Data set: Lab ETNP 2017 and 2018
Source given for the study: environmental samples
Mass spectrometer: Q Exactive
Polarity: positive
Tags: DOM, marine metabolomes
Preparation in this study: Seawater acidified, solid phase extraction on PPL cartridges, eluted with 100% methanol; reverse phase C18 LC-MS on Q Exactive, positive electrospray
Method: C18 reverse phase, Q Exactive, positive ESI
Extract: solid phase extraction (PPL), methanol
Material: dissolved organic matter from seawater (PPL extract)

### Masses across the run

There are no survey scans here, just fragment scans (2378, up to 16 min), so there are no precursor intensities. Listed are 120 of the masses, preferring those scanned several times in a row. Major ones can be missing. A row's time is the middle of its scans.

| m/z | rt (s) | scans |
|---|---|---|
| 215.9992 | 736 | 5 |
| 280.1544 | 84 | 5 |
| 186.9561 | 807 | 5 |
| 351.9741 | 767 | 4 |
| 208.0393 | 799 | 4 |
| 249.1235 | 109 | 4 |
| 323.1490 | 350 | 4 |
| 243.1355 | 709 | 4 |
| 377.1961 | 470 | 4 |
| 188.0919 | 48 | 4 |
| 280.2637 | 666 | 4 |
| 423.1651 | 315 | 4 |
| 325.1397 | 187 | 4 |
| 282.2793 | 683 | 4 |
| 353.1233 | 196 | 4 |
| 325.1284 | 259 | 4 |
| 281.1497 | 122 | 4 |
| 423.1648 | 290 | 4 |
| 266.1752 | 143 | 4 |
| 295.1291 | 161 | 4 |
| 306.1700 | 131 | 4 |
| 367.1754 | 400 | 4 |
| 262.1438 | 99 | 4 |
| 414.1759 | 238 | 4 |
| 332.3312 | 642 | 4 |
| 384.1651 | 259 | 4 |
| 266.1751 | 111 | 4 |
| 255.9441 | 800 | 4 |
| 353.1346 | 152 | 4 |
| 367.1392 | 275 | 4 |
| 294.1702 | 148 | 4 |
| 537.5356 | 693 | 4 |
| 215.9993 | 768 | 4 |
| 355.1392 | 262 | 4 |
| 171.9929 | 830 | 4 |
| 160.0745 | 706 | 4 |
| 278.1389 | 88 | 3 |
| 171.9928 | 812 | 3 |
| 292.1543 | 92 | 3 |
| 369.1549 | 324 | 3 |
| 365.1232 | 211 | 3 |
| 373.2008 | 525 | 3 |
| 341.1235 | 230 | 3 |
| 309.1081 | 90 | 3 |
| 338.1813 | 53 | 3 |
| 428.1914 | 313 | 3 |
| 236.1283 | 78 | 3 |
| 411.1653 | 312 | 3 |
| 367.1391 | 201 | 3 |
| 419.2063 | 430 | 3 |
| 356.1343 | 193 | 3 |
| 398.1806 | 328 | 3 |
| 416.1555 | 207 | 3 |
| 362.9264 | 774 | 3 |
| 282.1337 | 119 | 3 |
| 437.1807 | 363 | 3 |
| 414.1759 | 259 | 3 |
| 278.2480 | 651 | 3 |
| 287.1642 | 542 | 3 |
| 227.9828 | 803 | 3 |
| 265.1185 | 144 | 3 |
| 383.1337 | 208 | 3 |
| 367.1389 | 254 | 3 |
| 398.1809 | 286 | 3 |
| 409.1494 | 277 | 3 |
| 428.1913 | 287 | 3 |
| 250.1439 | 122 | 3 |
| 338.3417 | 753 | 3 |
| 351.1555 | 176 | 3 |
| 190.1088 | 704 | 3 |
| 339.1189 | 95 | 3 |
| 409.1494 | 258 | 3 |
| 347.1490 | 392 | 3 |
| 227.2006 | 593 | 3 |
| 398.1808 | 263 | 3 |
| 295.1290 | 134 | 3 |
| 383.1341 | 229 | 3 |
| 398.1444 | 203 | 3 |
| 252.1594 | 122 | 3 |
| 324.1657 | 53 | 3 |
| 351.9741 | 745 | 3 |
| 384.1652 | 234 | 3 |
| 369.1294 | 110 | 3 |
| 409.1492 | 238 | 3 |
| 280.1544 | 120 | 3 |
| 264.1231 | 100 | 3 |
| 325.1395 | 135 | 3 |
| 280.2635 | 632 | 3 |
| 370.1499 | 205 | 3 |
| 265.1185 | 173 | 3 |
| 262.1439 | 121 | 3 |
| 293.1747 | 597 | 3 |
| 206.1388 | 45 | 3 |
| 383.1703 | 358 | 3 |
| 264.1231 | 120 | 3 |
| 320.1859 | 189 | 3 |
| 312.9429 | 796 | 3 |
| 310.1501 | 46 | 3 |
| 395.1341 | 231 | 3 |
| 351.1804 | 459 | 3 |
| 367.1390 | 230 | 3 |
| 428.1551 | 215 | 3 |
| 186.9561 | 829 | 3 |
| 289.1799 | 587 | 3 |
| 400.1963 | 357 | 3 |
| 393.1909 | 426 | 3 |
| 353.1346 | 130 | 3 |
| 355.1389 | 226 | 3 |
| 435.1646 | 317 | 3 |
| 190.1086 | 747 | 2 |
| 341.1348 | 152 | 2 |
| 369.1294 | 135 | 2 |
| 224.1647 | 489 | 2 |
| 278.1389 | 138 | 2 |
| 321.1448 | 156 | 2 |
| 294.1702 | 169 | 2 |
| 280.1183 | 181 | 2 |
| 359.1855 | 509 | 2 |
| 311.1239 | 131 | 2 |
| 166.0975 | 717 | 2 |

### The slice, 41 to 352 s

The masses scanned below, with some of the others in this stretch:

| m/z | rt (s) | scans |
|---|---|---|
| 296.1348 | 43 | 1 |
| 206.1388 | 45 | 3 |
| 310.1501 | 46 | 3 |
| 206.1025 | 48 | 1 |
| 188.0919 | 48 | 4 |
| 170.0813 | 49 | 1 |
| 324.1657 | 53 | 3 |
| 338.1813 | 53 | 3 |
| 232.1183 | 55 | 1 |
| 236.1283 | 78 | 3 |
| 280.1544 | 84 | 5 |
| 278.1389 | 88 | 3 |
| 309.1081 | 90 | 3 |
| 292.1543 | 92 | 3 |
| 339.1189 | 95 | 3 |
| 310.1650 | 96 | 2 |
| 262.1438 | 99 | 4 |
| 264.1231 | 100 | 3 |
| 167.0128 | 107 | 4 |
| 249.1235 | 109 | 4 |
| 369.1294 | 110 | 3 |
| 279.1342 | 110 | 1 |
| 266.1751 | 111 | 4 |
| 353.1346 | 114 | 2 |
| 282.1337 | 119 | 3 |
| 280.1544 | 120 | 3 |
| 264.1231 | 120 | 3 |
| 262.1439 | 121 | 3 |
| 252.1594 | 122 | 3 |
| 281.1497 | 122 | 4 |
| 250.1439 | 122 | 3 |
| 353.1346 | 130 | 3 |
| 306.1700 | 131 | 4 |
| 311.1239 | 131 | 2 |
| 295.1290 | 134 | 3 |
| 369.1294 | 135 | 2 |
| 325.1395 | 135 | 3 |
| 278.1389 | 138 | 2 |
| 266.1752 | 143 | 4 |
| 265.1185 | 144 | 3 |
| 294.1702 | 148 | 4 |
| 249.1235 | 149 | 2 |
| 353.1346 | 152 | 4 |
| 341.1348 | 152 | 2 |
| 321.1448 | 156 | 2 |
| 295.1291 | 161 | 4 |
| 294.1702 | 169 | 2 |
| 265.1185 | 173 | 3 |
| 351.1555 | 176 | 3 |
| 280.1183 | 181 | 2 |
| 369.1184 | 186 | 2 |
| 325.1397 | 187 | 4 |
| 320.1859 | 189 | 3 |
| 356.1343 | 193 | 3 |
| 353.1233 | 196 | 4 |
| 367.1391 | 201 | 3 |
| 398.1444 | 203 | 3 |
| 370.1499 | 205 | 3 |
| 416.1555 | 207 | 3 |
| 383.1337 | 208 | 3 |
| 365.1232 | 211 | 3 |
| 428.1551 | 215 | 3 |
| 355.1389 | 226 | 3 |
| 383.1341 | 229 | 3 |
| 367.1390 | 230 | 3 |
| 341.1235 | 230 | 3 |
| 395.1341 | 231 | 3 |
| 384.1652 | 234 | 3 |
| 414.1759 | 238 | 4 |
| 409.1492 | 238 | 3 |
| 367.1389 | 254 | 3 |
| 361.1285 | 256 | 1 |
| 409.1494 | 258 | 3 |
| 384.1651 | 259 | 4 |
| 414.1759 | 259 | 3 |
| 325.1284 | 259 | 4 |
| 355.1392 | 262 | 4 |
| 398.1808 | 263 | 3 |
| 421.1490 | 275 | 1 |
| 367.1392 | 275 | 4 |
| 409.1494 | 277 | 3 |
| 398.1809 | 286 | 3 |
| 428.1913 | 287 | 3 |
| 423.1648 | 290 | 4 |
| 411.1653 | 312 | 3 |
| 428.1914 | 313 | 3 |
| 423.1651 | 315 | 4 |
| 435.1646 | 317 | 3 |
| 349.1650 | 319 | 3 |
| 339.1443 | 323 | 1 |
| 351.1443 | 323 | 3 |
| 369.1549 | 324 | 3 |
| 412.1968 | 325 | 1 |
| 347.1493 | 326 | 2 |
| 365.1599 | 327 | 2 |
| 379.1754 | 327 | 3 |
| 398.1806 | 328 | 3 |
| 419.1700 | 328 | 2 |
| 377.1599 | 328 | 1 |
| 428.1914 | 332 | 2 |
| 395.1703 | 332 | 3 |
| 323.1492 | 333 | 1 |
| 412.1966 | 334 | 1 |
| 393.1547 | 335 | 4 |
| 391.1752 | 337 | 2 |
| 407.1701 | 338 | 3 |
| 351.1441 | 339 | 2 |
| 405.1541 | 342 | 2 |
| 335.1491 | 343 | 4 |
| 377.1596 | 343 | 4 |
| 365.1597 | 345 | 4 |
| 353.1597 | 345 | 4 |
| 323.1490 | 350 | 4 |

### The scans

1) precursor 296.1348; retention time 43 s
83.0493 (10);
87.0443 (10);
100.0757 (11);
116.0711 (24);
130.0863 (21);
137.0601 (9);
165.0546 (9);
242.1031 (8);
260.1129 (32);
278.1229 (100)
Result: C11H22NO8+; most likely C11H21NO8 as [M+H]+. No structure assigned.
Peaks: 83.0493 C5H7O+; 87.0443 C4H7O2+; 100.0757 C5H10NO+ loss of C6H12O7; 116.0711 C5H10NO2+ loss of C6H12O6; 130.0863 C6H12NO2+ loss of C5H10O6; 137.0601 C8H9O2+; 165.0546 C9H9O3+; 242.1031 C11H16NO5+ loss of 3 H2O; 260.1129 C11H18NO6+ loss of 2 H2O; 278.1229 C11H20NO7+ loss of H2O

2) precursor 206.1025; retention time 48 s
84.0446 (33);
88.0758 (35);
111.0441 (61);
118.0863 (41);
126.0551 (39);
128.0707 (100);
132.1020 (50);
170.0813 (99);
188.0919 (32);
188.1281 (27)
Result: Ion formula C8H16NO5+; adduct and structure open.
Peaks: 84.0446 C4H6NO+ loss of C4H10O4; 88.0758 C4H10NO+ loss of C4H6O4; 111.0441 C6H7O2+; 118.0863 C5H12NO2+ loss of C3H4O3; 126.0551 C6H8NO2+; 128.0707 C6H10NO2+ loss of C2H6O3; 132.1020 C6H14NO2+ loss of C2H2O3; 170.0813 C8H12NO3+ loss of 2 H2O; 188.0919 C8H14NO4+ loss of H2O

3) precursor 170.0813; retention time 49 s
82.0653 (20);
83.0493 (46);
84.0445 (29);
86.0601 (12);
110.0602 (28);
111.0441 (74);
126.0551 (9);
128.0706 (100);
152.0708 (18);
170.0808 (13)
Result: Ion formula C8H12NO3+; adduct and structure open.
Peaks: 82.0653 C5H8N+ loss of C3H4O3; 83.0493 C5H7O+ loss of C3H5NO2; 84.0445 C4H6NO+ loss of C4H6O2; 86.0601 C4H8NO+ loss of C4H4O2; 110.0602 C6H8NO+ loss of C2H4O2; 111.0441 C6H7O2+ loss of C2H5NO; 126.0551 C6H8NO2+ loss of C2H4O; 128.0706 C6H10NO2+ loss of C2H2O; 152.0708 C8H10NO2+ loss of H2O; 170.0808 C8H12NO3+ precursor

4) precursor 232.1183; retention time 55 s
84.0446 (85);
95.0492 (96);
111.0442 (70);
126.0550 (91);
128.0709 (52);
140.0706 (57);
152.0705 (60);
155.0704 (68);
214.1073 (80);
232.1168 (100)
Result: Ion formula C10H18NO5+; adduct and structure open.
Peaks: 84.0446 C4H6NO+ loss of C6H12O4; 95.0492 C6H7O+ loss of C4H11NO4; 111.0442 C6H7O2+ loss of C4H11NO3; 126.0550 C6H8NO2+ loss of C4H10O3; 128.0709 C6H10NO2+ loss of C4H8O3; 140.0706 C7H10NO2+ loss of C3H8O3; 152.0705 C8H10NO2+; 155.0704 C8H11O3+ loss of C2H7NO2; 214.1073 C10H16NO4+ loss of H2O; 232.1168 C10H18NO5+ precursor

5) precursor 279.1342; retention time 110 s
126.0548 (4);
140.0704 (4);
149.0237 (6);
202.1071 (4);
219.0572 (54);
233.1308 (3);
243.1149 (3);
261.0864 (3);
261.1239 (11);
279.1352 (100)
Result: Ion formula C14H19N2O4+; adduct and structure open. This scan alone may not settle the call.

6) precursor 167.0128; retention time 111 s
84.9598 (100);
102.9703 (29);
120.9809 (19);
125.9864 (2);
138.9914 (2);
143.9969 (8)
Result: Likely inorganic or metal-containing ion.

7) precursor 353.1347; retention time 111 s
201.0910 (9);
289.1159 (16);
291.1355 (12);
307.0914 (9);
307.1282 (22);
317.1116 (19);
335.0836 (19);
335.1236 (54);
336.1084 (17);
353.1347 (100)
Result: Ion formula probably C16H21N2O7+.
Peaks: 201.0910 C13H13O2+ loss of C3H8N2O5; 289.1159 C12H19NO7+•; 307.1282 C15H19N2O5+ loss of CH2O2; 335.1236 C16H19N2O6+ loss of H2O; 336.1084 C16H18NO7+ loss of NH3; 353.1347 C16H21N2O7+ precursor

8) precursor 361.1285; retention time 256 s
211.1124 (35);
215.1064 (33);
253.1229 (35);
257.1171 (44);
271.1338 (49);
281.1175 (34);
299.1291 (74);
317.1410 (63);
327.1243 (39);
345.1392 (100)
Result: Ion formula probably C19H21O7+. This ion alone may not settle the call.
Peaks: 211.1124 C15H15O+ loss of C4H6O6; 215.1064 C14H15O2+ loss of C5H6O5; 253.1229 C17H17O2+ loss of C2H4O5; 257.1171 C16H17O3+ loss of C3H4O4; 271.1338 C17H19O3+ loss of C2H2O4; 281.1175 C18H17O3+ loss of CH4O4; 299.1291 C18H19O4+ loss of CH2O3

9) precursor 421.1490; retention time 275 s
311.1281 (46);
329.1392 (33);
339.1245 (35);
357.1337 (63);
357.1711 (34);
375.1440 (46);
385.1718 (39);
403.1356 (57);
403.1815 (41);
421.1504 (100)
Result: Ion formula C21H25O9+; adduct and structure open.
Peaks: 311.1281 C19H19O4+ loss of C2H6O5; 329.1392 C19H21O5+ loss of C2H4O4; 357.1337 C20H21O6+ loss of CH2O2 + H2O; 375.1440 C20H23O7+ loss of CH2O2; 421.1504 C21H25O9+ precursor

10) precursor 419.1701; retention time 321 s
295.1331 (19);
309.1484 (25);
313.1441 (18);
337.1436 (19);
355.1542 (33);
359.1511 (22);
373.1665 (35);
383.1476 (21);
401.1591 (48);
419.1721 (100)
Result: Ion formula C22H27O8+; adduct and structure open.
Peaks: 295.1331 C19H19O3+ loss of C3H8O5; 309.1484 C20H21O3+ loss of C2H6O5; 313.1441 C19H21O4+ loss of C3H6O4; 337.1436 C21H21O4+; 355.1542 C21H23O5+ loss of CH2O2 + H2O; 401.1591 C22H25O7+ loss of H2O; 419.1721 C22H27O8+ precursor

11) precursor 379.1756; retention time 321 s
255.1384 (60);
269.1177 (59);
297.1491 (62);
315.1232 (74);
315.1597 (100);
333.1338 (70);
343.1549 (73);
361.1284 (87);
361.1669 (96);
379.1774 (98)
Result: C20H27O7+; most likely C20H26O7 as [M+H]+. No structure assigned.
Peaks: 255.1384 C17H19O2+ loss of C3H8O5; 269.1177 C17H17O3+; 297.1491 C19H21O3+; 315.1232 C18H19O5+; 315.1597 C19H23O4+ loss of CH2O2 + H2O; 333.1338 C18H21O6+ loss of C2H6O; 343.1549 C20H23O5+ loss of 2 H2O; 379.1774 C20H27O7+ precursor

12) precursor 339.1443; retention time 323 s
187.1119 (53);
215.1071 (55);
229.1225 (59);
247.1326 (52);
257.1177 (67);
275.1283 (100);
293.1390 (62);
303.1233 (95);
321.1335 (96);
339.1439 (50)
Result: C17H23O7+; most likely C17H22O7 as [M+H]+. No structure assigned.
Peaks: 187.1119 C13H15O+ loss of C4H8O6; 215.1071 C14H15O2+ loss of C3H8O5; 229.1225 C15H17O2+ loss of C2H6O5; 247.1326 C15H19O3+ loss of C2H4O4; 257.1177 C16H17O3+; 275.1283 C16H19O4+ loss of CH2O2 + H2O; 293.1390 C16H21O5+ loss of CH2O2; 303.1233 C17H19O5+ loss of 2 H2O; 321.1335 C17H21O6+ loss of H2O; 339.1439 C17H23O7+ precursor

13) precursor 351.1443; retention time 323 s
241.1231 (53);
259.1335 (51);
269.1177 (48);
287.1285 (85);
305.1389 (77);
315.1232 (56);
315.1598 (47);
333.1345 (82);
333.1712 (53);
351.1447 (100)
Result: Ion formula C18H23O7+; adduct and structure open.
Peaks: 241.1231 C16H17O2+ loss of C2H6O5; 259.1335 C16H19O3+ loss of C2H4O4; 269.1177 C17H17O3+; 287.1285 C17H19O4+ loss of CH2O2 + H2O; 305.1389 C17H21O5+ loss of CH2O2; 315.1232 C18H19O5+ loss of 2 H2O; 333.1345 C18H21O6+ loss of H2O; 351.1447 C18H23O7+ precursor

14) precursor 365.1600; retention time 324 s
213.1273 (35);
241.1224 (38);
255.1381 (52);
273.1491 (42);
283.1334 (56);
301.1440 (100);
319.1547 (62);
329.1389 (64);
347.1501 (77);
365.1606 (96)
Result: C19H25O7+; most likely C19H24O7 as [M+H]+. No structure assigned.
Peaks: 213.1273 C15H17O+ loss of C4H8O6; 241.1224 C16H17O2+ loss of C3H8O5; 255.1381 C17H19O2+ loss of C2H6O5; 273.1491 C17H21O3+ loss of C2H4O4; 283.1334 C18H19O3+; 301.1440 C18H21O4+ loss of CH2O2 + H2O; 319.1547 C18H23O5+ loss of CH2O2; 329.1389 C19H21O5+ loss of 2 H2O; 347.1501 C19H23O6+ loss of H2O; 365.1606 C19H25O7+ precursor

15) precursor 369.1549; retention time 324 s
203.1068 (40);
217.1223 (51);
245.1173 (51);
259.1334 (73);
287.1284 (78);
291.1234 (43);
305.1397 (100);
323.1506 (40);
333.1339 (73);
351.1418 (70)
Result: C18H25O8+; most likely C18H24O8 as [M+H]+. No structure assigned.
Peaks: 203.1068 C13H15O2+ loss of C5H10O6; 217.1223 C14H17O2+ loss of C4H8O6; 245.1173 C15H17O3+ loss of C3H8O5; 259.1334 C16H19O3+ loss of C2H6O5; 287.1284 C17H19O4+; 291.1234 C16H19O5+ loss of C2H6O3; 305.1397 C17H21O5+ loss of CH2O2 + H2O; 333.1339 C18H21O6+ loss of 2 H2O

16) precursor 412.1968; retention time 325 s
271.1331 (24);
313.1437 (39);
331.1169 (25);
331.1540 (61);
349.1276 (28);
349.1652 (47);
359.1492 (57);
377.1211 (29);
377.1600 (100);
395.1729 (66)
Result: C20H30NO8+; most likely C20H26O8 as [M+NH4]+. No structure assigned.
Peaks: 271.1331 C17H19O3+; 313.1437 C19H21O4+; 331.1169 C18H19O6+; 331.1540 C19H23O5+; 349.1276 C18H21O7+; 349.1652 C19H25O6+ loss of CH5NO2; 359.1492 C20H23O6+ loss of 2 H2O + NH3; 377.1600 C20H25O7+ loss of H2O + NH3

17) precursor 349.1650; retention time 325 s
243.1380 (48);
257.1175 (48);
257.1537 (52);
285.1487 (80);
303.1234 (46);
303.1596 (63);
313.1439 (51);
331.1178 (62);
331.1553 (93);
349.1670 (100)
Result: Ion formula C19H25O6+; adduct and structure open.
Peaks: 243.1380 C16H19O2+ loss of C3H6O4; 257.1175 C16H17O3+ loss of C3H8O3; 257.1537 C17H21O2+ loss of C2H4O4; 285.1487 C18H21O3+ loss of CH2O2 + H2O; 303.1234 C17H19O5+ loss of C2H6O; 303.1596 C18H23O4+ loss of CH2O2; 313.1439 C19H21O4+ loss of 2 H2O; 331.1553 C19H23O5+ loss of H2O; 349.1670 C19H25O6+ precursor

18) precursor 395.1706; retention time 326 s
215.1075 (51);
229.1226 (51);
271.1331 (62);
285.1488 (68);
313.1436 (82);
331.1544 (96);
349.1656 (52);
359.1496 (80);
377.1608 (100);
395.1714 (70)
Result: Ion formula C20H27O8+; adduct and structure open. Likely class: Prenol lipids.
Peaks: 215.1075 C14H15O2+ loss of C6H12O6; 229.1226 C15H17O2+ loss of C5H10O6; 271.1331 C17H19O3+ loss of C3H8O5; 285.1488 C18H21O3+ loss of C2H6O5; 313.1436 C19H21O4+; 331.1544 C19H23O5+ loss of CH2O2 + H2O; 349.1656 C19H25O6+ loss of CH2O2; 359.1496 C20H23O6+ loss of 2 H2O; 377.1608 C20H25O7+ loss of H2O; 395.1714 C20H27O8+ precursor

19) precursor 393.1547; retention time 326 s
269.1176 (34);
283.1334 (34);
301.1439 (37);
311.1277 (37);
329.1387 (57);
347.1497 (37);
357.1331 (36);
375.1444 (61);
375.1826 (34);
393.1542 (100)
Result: Ion formula C20H25O8+; adduct and structure open.
Peaks: 269.1176 C17H17O3+ loss of C3H8O5; 283.1334 C18H19O3+ loss of C2H6O5; 301.1439 C18H21O4+ loss of C2H4O4; 311.1277 C19H19O4+; 329.1387 C19H21O5+ loss of CH2O2 + H2O; 347.1497 C19H23O6+ loss of CH2O2; 357.1331 C20H21O6+ loss of 2 H2O; 375.1444 C20H23O7+ loss of H2O; 393.1542 C20H25O8+ precursor

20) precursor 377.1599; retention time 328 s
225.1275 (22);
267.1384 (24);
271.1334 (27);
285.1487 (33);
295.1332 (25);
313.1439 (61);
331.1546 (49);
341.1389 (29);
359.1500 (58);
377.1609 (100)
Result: Ion formula C20H25O7+; adduct and structure open.
Peaks: 225.1275 C16H17O+ loss of C4H8O6; 267.1384 C18H19O2+ loss of C2H6O5; 271.1334 C17H19O3+ loss of C3H6O4; 285.1487 C18H21O3+ loss of C2H4O4; 295.1332 C19H19O3+; 313.1439 C19H21O4+ loss of CH2O2 + H2O; 331.1546 C19H23O5+ loss of CH2O2; 341.1389 C20H21O5+ loss of 2 H2O; 359.1500 C20H23O6+ loss of H2O; 377.1609 C20H25O7+ precursor

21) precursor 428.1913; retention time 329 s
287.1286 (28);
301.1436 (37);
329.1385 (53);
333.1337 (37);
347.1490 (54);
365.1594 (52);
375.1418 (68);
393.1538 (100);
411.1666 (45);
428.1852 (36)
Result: C20H30NO9+; most likely C20H26O9 as [M+NH4]+. No structure assigned.
Peaks: 287.1286 C17H19O4+; 301.1436 C18H21O4+; 329.1385 C19H21O5+; 333.1337 C18H21O6+; 347.1490 C19H23O6+; 365.1594 C19H25O7+ loss of CH5NO2; 393.1538 C20H25O8+ loss of H2O + NH3; 411.1666 C20H27O9+ loss of NH3

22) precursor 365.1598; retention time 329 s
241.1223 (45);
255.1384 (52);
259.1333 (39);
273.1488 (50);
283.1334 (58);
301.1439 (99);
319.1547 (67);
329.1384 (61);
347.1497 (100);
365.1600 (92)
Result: Ion formula C19H25O7+; adduct and structure open.
Peaks: 241.1223 C16H17O2+ loss of C3H8O5; 255.1384 C17H19O2+ loss of C2H6O5; 259.1333 C16H19O3+ loss of C3H6O4; 273.1488 C17H21O3+ loss of C2H4O4; 283.1334 C18H19O3+; 301.1439 C18H21O4+ loss of CH2O2 + H2O; 319.1547 C18H23O5+ loss of CH2O2; 329.1384 C19H21O5+ loss of 2 H2O; 347.1497 C19H23O6+ loss of H2O; 365.1600 C19H25O7+ precursor

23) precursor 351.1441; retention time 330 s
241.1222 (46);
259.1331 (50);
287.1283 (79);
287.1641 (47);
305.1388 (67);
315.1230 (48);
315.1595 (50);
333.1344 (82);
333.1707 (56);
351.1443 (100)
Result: Ion formula C18H23O7+; adduct and structure open.
Peaks: 241.1222 C16H17O2+ loss of C2H6O5; 259.1331 C16H19O3+ loss of C2H4O4; 287.1283 C17H19O4+ loss of CH2O2 + H2O; 305.1388 C17H21O5+ loss of CH2O2; 315.1230 C18H19O5+ loss of 2 H2O; 333.1344 C18H21O6+ loss of H2O; 351.1443 C18H23O7+ precursor

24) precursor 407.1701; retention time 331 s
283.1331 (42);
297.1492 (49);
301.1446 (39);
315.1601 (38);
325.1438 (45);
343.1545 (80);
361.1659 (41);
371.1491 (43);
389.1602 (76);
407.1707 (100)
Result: C21H27O8+; most likely C21H26O8 as [M+H]+. No structure assigned.
Peaks: 283.1331 C18H19O3+ loss of C3H8O5; 297.1492 C19H21O3+ loss of C2H6O5; 301.1446 C18H21O4+ loss of C3H6O4; 315.1601 C19H23O4+ loss of C2H4O4; 325.1438 C20H21O4+; 343.1545 C20H23O5+ loss of CH2O2 + H2O; 361.1659 C20H25O6+ loss of CH2O2; 371.1491 C21H23O6+ loss of 2 H2O; 389.1602 C21H25O7+ loss of H2O; 407.1707 C21H27O8+ precursor

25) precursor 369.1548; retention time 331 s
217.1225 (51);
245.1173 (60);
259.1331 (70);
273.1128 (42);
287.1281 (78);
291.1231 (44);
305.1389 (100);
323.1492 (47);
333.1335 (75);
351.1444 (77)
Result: C18H25O8+; most likely C18H24O8 as [M+H]+. No structure assigned.
Peaks: 217.1225 C14H17O2+ loss of C4H8O6; 245.1173 C15H17O3+ loss of C3H8O5; 259.1331 C16H19O3+ loss of C2H6O5; 273.1128 C16H17O4+; 287.1281 C17H19O4+; 291.1231 C16H19O5+ loss of C2H6O3; 305.1389 C17H21O5+ loss of CH2O2 + H2O; 323.1492 C17H23O6+ loss of CH2O2; 333.1335 C18H21O6+ loss of 2 H2O; 351.1444 C18H23O7+ loss of H2O

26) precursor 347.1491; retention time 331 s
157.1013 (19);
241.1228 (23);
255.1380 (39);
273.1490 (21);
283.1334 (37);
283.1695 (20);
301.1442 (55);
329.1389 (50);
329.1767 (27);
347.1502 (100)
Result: Ion formula C19H23O6+; adduct and structure open.
Peaks: 157.1013 C12H13+ loss of C7H10O6; 241.1228 C16H17O2+ loss of C3H6O4; 255.1380 C17H19O2+ loss of C2H4O4; 273.1490 C17H21O3+ loss of C2H2O3; 283.1334 C18H19O3+ loss of CH2O2 + H2O; 301.1442 C18H21O4+ loss of CH2O2; 329.1389 C19H21O5+ loss of H2O; 347.1502 C19H23O6+ precursor

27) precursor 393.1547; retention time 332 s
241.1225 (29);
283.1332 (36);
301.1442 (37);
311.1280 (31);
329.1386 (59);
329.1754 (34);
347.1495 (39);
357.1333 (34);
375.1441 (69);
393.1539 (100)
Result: Ion formula C20H25O8+; adduct and structure open.
Peaks: 241.1225 C16H17O2+ loss of C4H8O6; 283.1332 C18H19O3+ loss of C2H6O5; 301.1442 C18H21O4+ loss of C2H4O4; 311.1280 C19H19O4+; 329.1386 C19H21O5+ loss of CH2O2 + H2O; 347.1495 C19H23O6+ loss of CH2O2; 357.1333 C20H21O6+ loss of 2 H2O; 375.1441 C20H23O7+ loss of H2O; 393.1539 C20H25O8+ precursor

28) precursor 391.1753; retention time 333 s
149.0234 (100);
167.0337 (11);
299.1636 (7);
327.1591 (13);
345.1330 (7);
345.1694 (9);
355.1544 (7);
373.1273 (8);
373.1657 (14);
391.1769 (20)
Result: Ion formula C21H27O7+; adduct and structure open.
Peaks: 149.0234 C8H5O3+; 167.0337 C8H7O4+; 299.1636 C19H23O3+ loss of C2H4O4; 327.1591 C20H23O4+ loss of CH2O2 + H2O; 345.1330 C19H21O6+ loss of C2H6O; 345.1694 C20H25O5+ loss of CH2O2; 355.1544 C21H23O5+ loss of 2 H2O; 373.1657 C21H25O6+ loss of H2O; 391.1769 C21H27O7+ precursor

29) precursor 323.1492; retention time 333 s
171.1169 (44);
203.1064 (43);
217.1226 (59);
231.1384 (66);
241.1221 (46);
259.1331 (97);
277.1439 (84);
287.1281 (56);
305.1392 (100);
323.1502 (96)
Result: Ion formula C17H23O6+; adduct and structure open.
Peaks: 171.1169 C13H15+ loss of C4H8O6; 203.1064 C13H15O2+ loss of C4H8O4; 217.1226 C14H17O2+ loss of C3H6O4; 231.1384 C15H19O2+ loss of C2H4O4; 241.1221 C16H17O2+; 259.1331 C16H19O3+ loss of CH2O2 + H2O; 277.1439 C16H21O4+ loss of CH2O2; 287.1281 C17H19O4+ loss of 2 H2O; 305.1392 C17H21O5+ loss of H2O; 323.1502 C17H23O6+ precursor

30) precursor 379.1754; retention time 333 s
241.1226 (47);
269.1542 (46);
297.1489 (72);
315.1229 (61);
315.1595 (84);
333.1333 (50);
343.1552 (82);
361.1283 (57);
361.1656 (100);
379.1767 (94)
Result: Ion formula C20H27O7+; adduct and structure open.
Peaks: 241.1226 C16H17O2+ loss of C4H10O5; 269.1542 C18H21O2+ loss of C2H6O5; 297.1489 C19H21O3+; 315.1229 C18H19O5+; 315.1595 C19H23O4+ loss of CH2O2 + H2O; 333.1333 C18H21O6+ loss of C2H6O; 343.1552 C20H23O5+ loss of 2 H2O; 361.1656 C20H25O6+ loss of H2O; 379.1767 C20H27O7+ precursor

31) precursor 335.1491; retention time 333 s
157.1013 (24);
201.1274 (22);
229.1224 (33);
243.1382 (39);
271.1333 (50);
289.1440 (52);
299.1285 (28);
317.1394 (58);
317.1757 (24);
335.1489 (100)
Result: Ion formula C18H23O6+; adduct and structure open.
Peaks: 157.1013 C12H13+ loss of C6H10O6; 201.1274 C14H17O+ loss of C4H6O5; 229.1224 C15H17O2+ loss of C3H6O4; 243.1382 C16H19O2+ loss of C2H4O4; 271.1333 C17H19O3+ loss of CH2O2 + H2O; 289.1440 C17H21O4+ loss of CH2O2; 299.1285 C18H19O4+ loss of 2 H2O; 317.1394 C18H21O5+ loss of H2O; 335.1489 C18H23O6+ precursor

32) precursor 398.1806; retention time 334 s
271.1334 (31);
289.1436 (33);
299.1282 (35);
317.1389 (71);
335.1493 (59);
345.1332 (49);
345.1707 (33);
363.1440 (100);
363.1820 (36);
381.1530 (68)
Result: C19H28NO8+; most likely C19H24O8 as [M+NH4]+. No structure assigned.
Peaks: 271.1334 C17H19O3+; 289.1436 C17H21O4+ loss of C2H7NO4; 299.1282 C18H19O4+; 317.1389 C18H21O5+; 335.1493 C18H23O6+ loss of CH5NO2; 345.1332 C19H21O6+ loss of 2 H2O + NH3; 363.1440 C19H23O7+ loss of H2O + NH3

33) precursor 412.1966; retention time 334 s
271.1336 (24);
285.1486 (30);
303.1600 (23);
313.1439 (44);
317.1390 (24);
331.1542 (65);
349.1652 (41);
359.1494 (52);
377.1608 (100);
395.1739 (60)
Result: C20H30NO8+; most likely C20H26O8 as [M+NH4]+. No structure assigned.
Peaks: 271.1336 C17H19O3+; 285.1486 C18H21O3+; 303.1600 C18H23O4+ loss of C2H7NO4; 313.1439 C19H21O4+; 317.1390 C18H21O5+; 331.1542 C19H23O5+; 349.1652 C19H25O6+ loss of CH5NO2; 359.1494 C20H23O6+ loss of 2 H2O + NH3; 377.1608 C20H25O7+ loss of H2O + NH3

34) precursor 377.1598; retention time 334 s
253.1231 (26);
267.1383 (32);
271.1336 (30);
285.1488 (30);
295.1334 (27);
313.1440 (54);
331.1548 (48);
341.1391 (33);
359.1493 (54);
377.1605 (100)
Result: Ion formula C20H25O7+; adduct and structure open.
Peaks: 253.1231 C17H17O2+ loss of C3H8O5; 267.1383 C18H19O2+ loss of C2H6O5; 271.1336 C17H19O3+ loss of C3H6O4; 285.1488 C18H21O3+ loss of C2H4O4; 295.1334 C19H19O3+; 313.1440 C19H21O4+ loss of CH2O2 + H2O; 331.1548 C19H23O5+ loss of CH2O2; 341.1391 C20H21O5+ loss of 2 H2O; 359.1493 C20H23O6+ loss of H2O; 377.1605 C20H25O7+ precursor

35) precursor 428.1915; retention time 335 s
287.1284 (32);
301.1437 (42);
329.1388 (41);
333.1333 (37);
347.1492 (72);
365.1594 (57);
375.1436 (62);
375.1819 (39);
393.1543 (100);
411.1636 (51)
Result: Ion formula C20H30NO9+; adduct and structure open.
Peaks: 287.1284 C17H19O4+; 301.1437 C18H21O4+; 329.1388 C19H21O5+; 333.1333 C18H21O6+; 347.1492 C19H23O6+; 365.1594 C19H25O7+ loss of CH5NO2; 375.1436 C20H23O7+ loss of 2 H2O + NH3; 393.1543 C20H25O8+ loss of H2O + NH3

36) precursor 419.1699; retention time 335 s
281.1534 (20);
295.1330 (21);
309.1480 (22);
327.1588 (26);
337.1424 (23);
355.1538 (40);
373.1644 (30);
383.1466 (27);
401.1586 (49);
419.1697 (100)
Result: Ion formula probably C22H27O8+.
Peaks: 281.1534 C19H21O2+ loss of C3H6O6; 295.1330 C19H19O3+ loss of C3H8O5; 309.1480 C20H21O3+ loss of C2H6O5; 327.1588 C20H23O4+ loss of C2H4O4; 355.1538 C21H23O5+ loss of CH2O2 + H2O; 373.1644 C21H25O6+ loss of CH2O2; 401.1586 C22H25O7+ loss of H2O; 419.1697 C22H27O8+ precursor

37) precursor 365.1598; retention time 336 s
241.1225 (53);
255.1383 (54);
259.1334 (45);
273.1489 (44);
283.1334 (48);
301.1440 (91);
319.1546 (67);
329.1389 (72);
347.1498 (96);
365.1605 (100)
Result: Ion formula C19H25O7+; adduct and structure open.
Peaks: 241.1225 C16H17O2+ loss of C3H8O5; 255.1383 C17H19O2+ loss of C2H6O5; 259.1334 C16H19O3+ loss of C3H6O4; 273.1489 C17H21O3+ loss of C2H4O4; 283.1334 C18H19O3+; 301.1440 C18H21O4+ loss of CH2O2 + H2O; 319.1546 C18H23O5+ loss of CH2O2; 329.1389 C19H21O5+ loss of 2 H2O; 347.1498 C19H23O6+ loss of H2O; 365.1605 C19H25O7+ precursor

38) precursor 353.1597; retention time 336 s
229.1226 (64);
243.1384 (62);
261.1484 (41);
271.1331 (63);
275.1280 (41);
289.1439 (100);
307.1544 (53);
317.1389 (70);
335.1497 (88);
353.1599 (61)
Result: C18H25O7+; most likely C18H24O7 as [M+H]+. No structure assigned.
Peaks: 229.1226 C15H17O2+ loss of C3H8O5; 243.1384 C16H19O2+ loss of C2H6O5; 261.1484 C16H21O3+ loss of C2H4O4; 271.1331 C17H19O3+; 275.1280 C16H19O4+ loss of C2H6O3; 289.1439 C17H21O4+ loss of CH2O2 + H2O; 307.1544 C17H23O5+ loss of CH2O2; 317.1389 C18H21O5+ loss of 2 H2O; 335.1497 C18H23O6+ loss of H2O; 353.1599 C18H25O7+ precursor

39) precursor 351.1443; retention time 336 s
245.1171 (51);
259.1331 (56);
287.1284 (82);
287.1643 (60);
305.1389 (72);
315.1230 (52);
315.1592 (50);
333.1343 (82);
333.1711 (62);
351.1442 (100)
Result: Ion formula C18H23O7+; adduct and structure open.
Peaks: 245.1171 C15H17O3+ loss of C3H6O4; 259.1331 C16H19O3+ loss of C2H4O4; 287.1284 C17H19O4+ loss of CH2O2 + H2O; 305.1389 C17H21O5+ loss of CH2O2; 315.1230 C18H19O5+ loss of 2 H2O; 333.1343 C18H21O6+ loss of H2O; 351.1442 C18H23O7+ precursor

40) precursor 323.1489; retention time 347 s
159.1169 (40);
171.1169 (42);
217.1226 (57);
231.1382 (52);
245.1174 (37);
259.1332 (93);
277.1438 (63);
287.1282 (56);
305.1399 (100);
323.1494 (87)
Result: C17H23O6+; most likely C17H22O6 as [M+H]+. No structure assigned.
Peaks: 159.1169 C12H15+ loss of C5H8O6; 171.1169 C13H15+ loss of C4H8O6; 217.1226 C14H17O2+ loss of C3H6O4; 231.1382 C15H19O2+ loss of C2H4O4; 245.1174 C15H17O3+ loss of C2H6O3; 259.1332 C16H19O3+ loss of CH2O2 + H2O; 277.1438 C16H21O4+ loss of CH2O2; 287.1282 C17H19O4+ loss of 2 H2O; 323.1494 C17H23O6+ precursor

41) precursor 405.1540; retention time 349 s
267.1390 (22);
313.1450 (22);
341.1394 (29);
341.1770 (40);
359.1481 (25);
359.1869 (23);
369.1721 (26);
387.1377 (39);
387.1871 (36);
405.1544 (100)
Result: Ion formula C21H25O8+; adduct and structure open. This scan alone may not settle the call.

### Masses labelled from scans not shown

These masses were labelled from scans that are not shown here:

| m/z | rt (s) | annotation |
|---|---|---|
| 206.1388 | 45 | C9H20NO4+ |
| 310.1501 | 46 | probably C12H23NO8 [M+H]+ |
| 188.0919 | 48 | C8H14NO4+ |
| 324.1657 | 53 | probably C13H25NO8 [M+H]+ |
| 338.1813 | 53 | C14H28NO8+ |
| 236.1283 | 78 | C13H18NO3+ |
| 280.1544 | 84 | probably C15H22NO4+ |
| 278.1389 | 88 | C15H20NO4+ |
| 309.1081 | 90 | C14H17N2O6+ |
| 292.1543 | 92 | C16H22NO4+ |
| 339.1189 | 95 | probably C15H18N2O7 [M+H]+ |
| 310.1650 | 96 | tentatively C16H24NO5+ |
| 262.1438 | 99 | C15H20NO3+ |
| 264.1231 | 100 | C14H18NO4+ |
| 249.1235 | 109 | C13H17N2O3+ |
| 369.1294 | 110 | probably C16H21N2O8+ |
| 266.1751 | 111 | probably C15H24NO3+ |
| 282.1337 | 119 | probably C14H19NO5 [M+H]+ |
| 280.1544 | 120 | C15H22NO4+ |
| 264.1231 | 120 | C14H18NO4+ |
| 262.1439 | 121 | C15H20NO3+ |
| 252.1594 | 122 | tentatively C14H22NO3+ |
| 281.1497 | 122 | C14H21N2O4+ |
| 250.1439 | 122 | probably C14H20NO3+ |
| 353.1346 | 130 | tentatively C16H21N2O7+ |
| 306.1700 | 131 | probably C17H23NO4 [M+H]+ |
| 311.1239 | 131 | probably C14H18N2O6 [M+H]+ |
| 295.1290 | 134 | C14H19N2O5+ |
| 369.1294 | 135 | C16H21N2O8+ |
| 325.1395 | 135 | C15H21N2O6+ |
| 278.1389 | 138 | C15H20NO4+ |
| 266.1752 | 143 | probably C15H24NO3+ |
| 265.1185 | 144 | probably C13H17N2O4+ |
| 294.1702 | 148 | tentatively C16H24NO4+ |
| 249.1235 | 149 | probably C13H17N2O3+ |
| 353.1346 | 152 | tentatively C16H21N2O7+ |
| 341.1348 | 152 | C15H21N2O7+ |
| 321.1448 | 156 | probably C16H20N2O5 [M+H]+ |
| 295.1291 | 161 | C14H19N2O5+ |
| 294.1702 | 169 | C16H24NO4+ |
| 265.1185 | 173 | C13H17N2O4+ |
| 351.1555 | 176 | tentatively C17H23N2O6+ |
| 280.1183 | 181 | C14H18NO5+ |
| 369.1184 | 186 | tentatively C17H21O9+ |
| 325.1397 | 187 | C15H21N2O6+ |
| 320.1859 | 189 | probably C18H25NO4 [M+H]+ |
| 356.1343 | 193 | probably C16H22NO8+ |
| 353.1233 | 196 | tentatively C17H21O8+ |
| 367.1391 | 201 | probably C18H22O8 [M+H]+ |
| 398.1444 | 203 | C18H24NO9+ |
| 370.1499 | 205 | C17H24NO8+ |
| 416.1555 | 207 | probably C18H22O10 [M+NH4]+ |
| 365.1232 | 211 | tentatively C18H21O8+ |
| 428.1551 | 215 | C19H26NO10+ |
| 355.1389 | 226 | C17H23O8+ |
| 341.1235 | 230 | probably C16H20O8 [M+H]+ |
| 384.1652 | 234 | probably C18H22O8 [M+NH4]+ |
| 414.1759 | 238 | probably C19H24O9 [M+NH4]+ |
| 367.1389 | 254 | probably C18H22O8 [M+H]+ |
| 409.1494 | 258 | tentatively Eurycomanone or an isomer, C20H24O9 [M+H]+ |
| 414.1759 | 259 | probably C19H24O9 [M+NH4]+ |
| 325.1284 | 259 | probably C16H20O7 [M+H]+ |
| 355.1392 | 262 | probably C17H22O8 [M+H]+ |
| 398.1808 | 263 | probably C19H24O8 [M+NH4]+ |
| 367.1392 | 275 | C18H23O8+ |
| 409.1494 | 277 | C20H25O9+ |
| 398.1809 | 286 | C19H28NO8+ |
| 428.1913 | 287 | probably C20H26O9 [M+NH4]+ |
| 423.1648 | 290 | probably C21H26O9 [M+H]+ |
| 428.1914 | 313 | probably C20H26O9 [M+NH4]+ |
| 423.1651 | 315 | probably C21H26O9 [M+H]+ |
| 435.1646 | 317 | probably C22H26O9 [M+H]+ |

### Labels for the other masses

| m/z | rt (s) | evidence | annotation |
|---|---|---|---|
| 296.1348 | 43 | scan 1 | probably C11H21NO8 [M+H]+ |
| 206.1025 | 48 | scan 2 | C8H16NO5+ |
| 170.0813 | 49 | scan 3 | C8H12NO3+ |
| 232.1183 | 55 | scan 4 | C10H18NO5+ |
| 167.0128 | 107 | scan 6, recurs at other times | probably an inorganic or metal-containing ion (perhaps background, or a peak's tail) |
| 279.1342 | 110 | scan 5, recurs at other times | probably C14H19N2O4+ (perhaps background, or a peak's tail) |
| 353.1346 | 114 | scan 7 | tentatively C16H21N2O7+ |
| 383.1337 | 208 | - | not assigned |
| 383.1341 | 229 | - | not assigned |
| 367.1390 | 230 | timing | probably [M+H]+ of the molecule that gives 384.1652 (C18H22O8) |
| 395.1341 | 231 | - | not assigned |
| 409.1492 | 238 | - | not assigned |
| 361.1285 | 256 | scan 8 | tentatively C19H21O7+ |
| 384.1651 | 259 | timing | probably [M+NH4]+ of the molecule that gives 367.1389 (C18H22O8) |
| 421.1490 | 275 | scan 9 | C21H25O9+ |
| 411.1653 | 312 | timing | probably [M+H]+ of the molecule that gives 428.1914 (C20H26O9) |
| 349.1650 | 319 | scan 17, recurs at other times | C19H25O6+ (perhaps background, or a peak's tail) |
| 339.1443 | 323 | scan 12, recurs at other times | probably C17H22O7 [M+H]+ (perhaps background, or a peak's tail) |
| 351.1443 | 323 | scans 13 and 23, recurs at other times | C18H23O7+ (perhaps background, or a peak's tail) |
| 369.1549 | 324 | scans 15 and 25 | probably C18H24O8 [M+H]+ |
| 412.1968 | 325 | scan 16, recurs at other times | probably C20H26O8 [M+NH4]+ (perhaps background, or a peak's tail) |
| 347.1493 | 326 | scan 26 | C19H23O6+ |
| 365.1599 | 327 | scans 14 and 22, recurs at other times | probably C19H24O7 [M+H]+ (perhaps background, or a peak's tail) |
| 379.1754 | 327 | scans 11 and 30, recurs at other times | probably C20H26O7 [M+H]+ (perhaps background, or a peak's tail) |
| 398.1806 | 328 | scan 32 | probably C19H24O8 [M+NH4]+ |
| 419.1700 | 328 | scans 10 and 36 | C22H27O8+ |
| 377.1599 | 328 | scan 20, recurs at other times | C20H25O7+ (perhaps background, or a peak's tail) |
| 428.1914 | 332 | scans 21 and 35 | probably C20H26O9 [M+NH4]+ |
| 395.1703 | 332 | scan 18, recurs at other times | C20H27O8+ (perhaps background, or a peak's tail) |
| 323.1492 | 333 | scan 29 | C17H23O6+ |
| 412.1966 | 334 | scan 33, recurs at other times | probably C20H26O8 [M+NH4]+ (perhaps background, or a peak's tail) |
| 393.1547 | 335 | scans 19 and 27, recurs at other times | C20H25O8+ (perhaps background, or a peak's tail) |
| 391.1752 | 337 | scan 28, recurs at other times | C21H27O7+ (perhaps background, or a peak's tail) |
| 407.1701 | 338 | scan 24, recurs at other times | probably C21H26O8 [M+H]+ (perhaps background, or a peak's tail) |
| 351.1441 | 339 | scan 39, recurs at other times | C18H23O7+ (perhaps background, or a peak's tail) |
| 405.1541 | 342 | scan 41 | probably C21H25O8+ |
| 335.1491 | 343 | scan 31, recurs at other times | C18H23O6+ (perhaps background, or a peak's tail) |
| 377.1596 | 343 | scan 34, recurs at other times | C20H25O7+ (perhaps background, or a peak's tail) |
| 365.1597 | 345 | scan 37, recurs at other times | C19H25O7+ (perhaps background, or a peak's tail) |
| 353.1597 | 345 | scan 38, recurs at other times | probably C18H24O7 [M+H]+ (perhaps background, or a peak's tail) |
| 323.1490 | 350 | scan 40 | probably C17H22O6 [M+H]+ |

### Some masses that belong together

- At 234 s, 2 masses probably come from one molecule, C18H22O8: 384.1652 [M+NH4]+ and 367.1390 [M+H]+.
- At 254 s, 2 masses probably come from one molecule, C18H22O8: 367.1389 [M+H]+ and 384.1651 [M+NH4]+.
- At 313 s, 2 masses probably come from one molecule, C20H26O9: 428.1914 [M+NH4]+ and 411.1653 [M+H]+.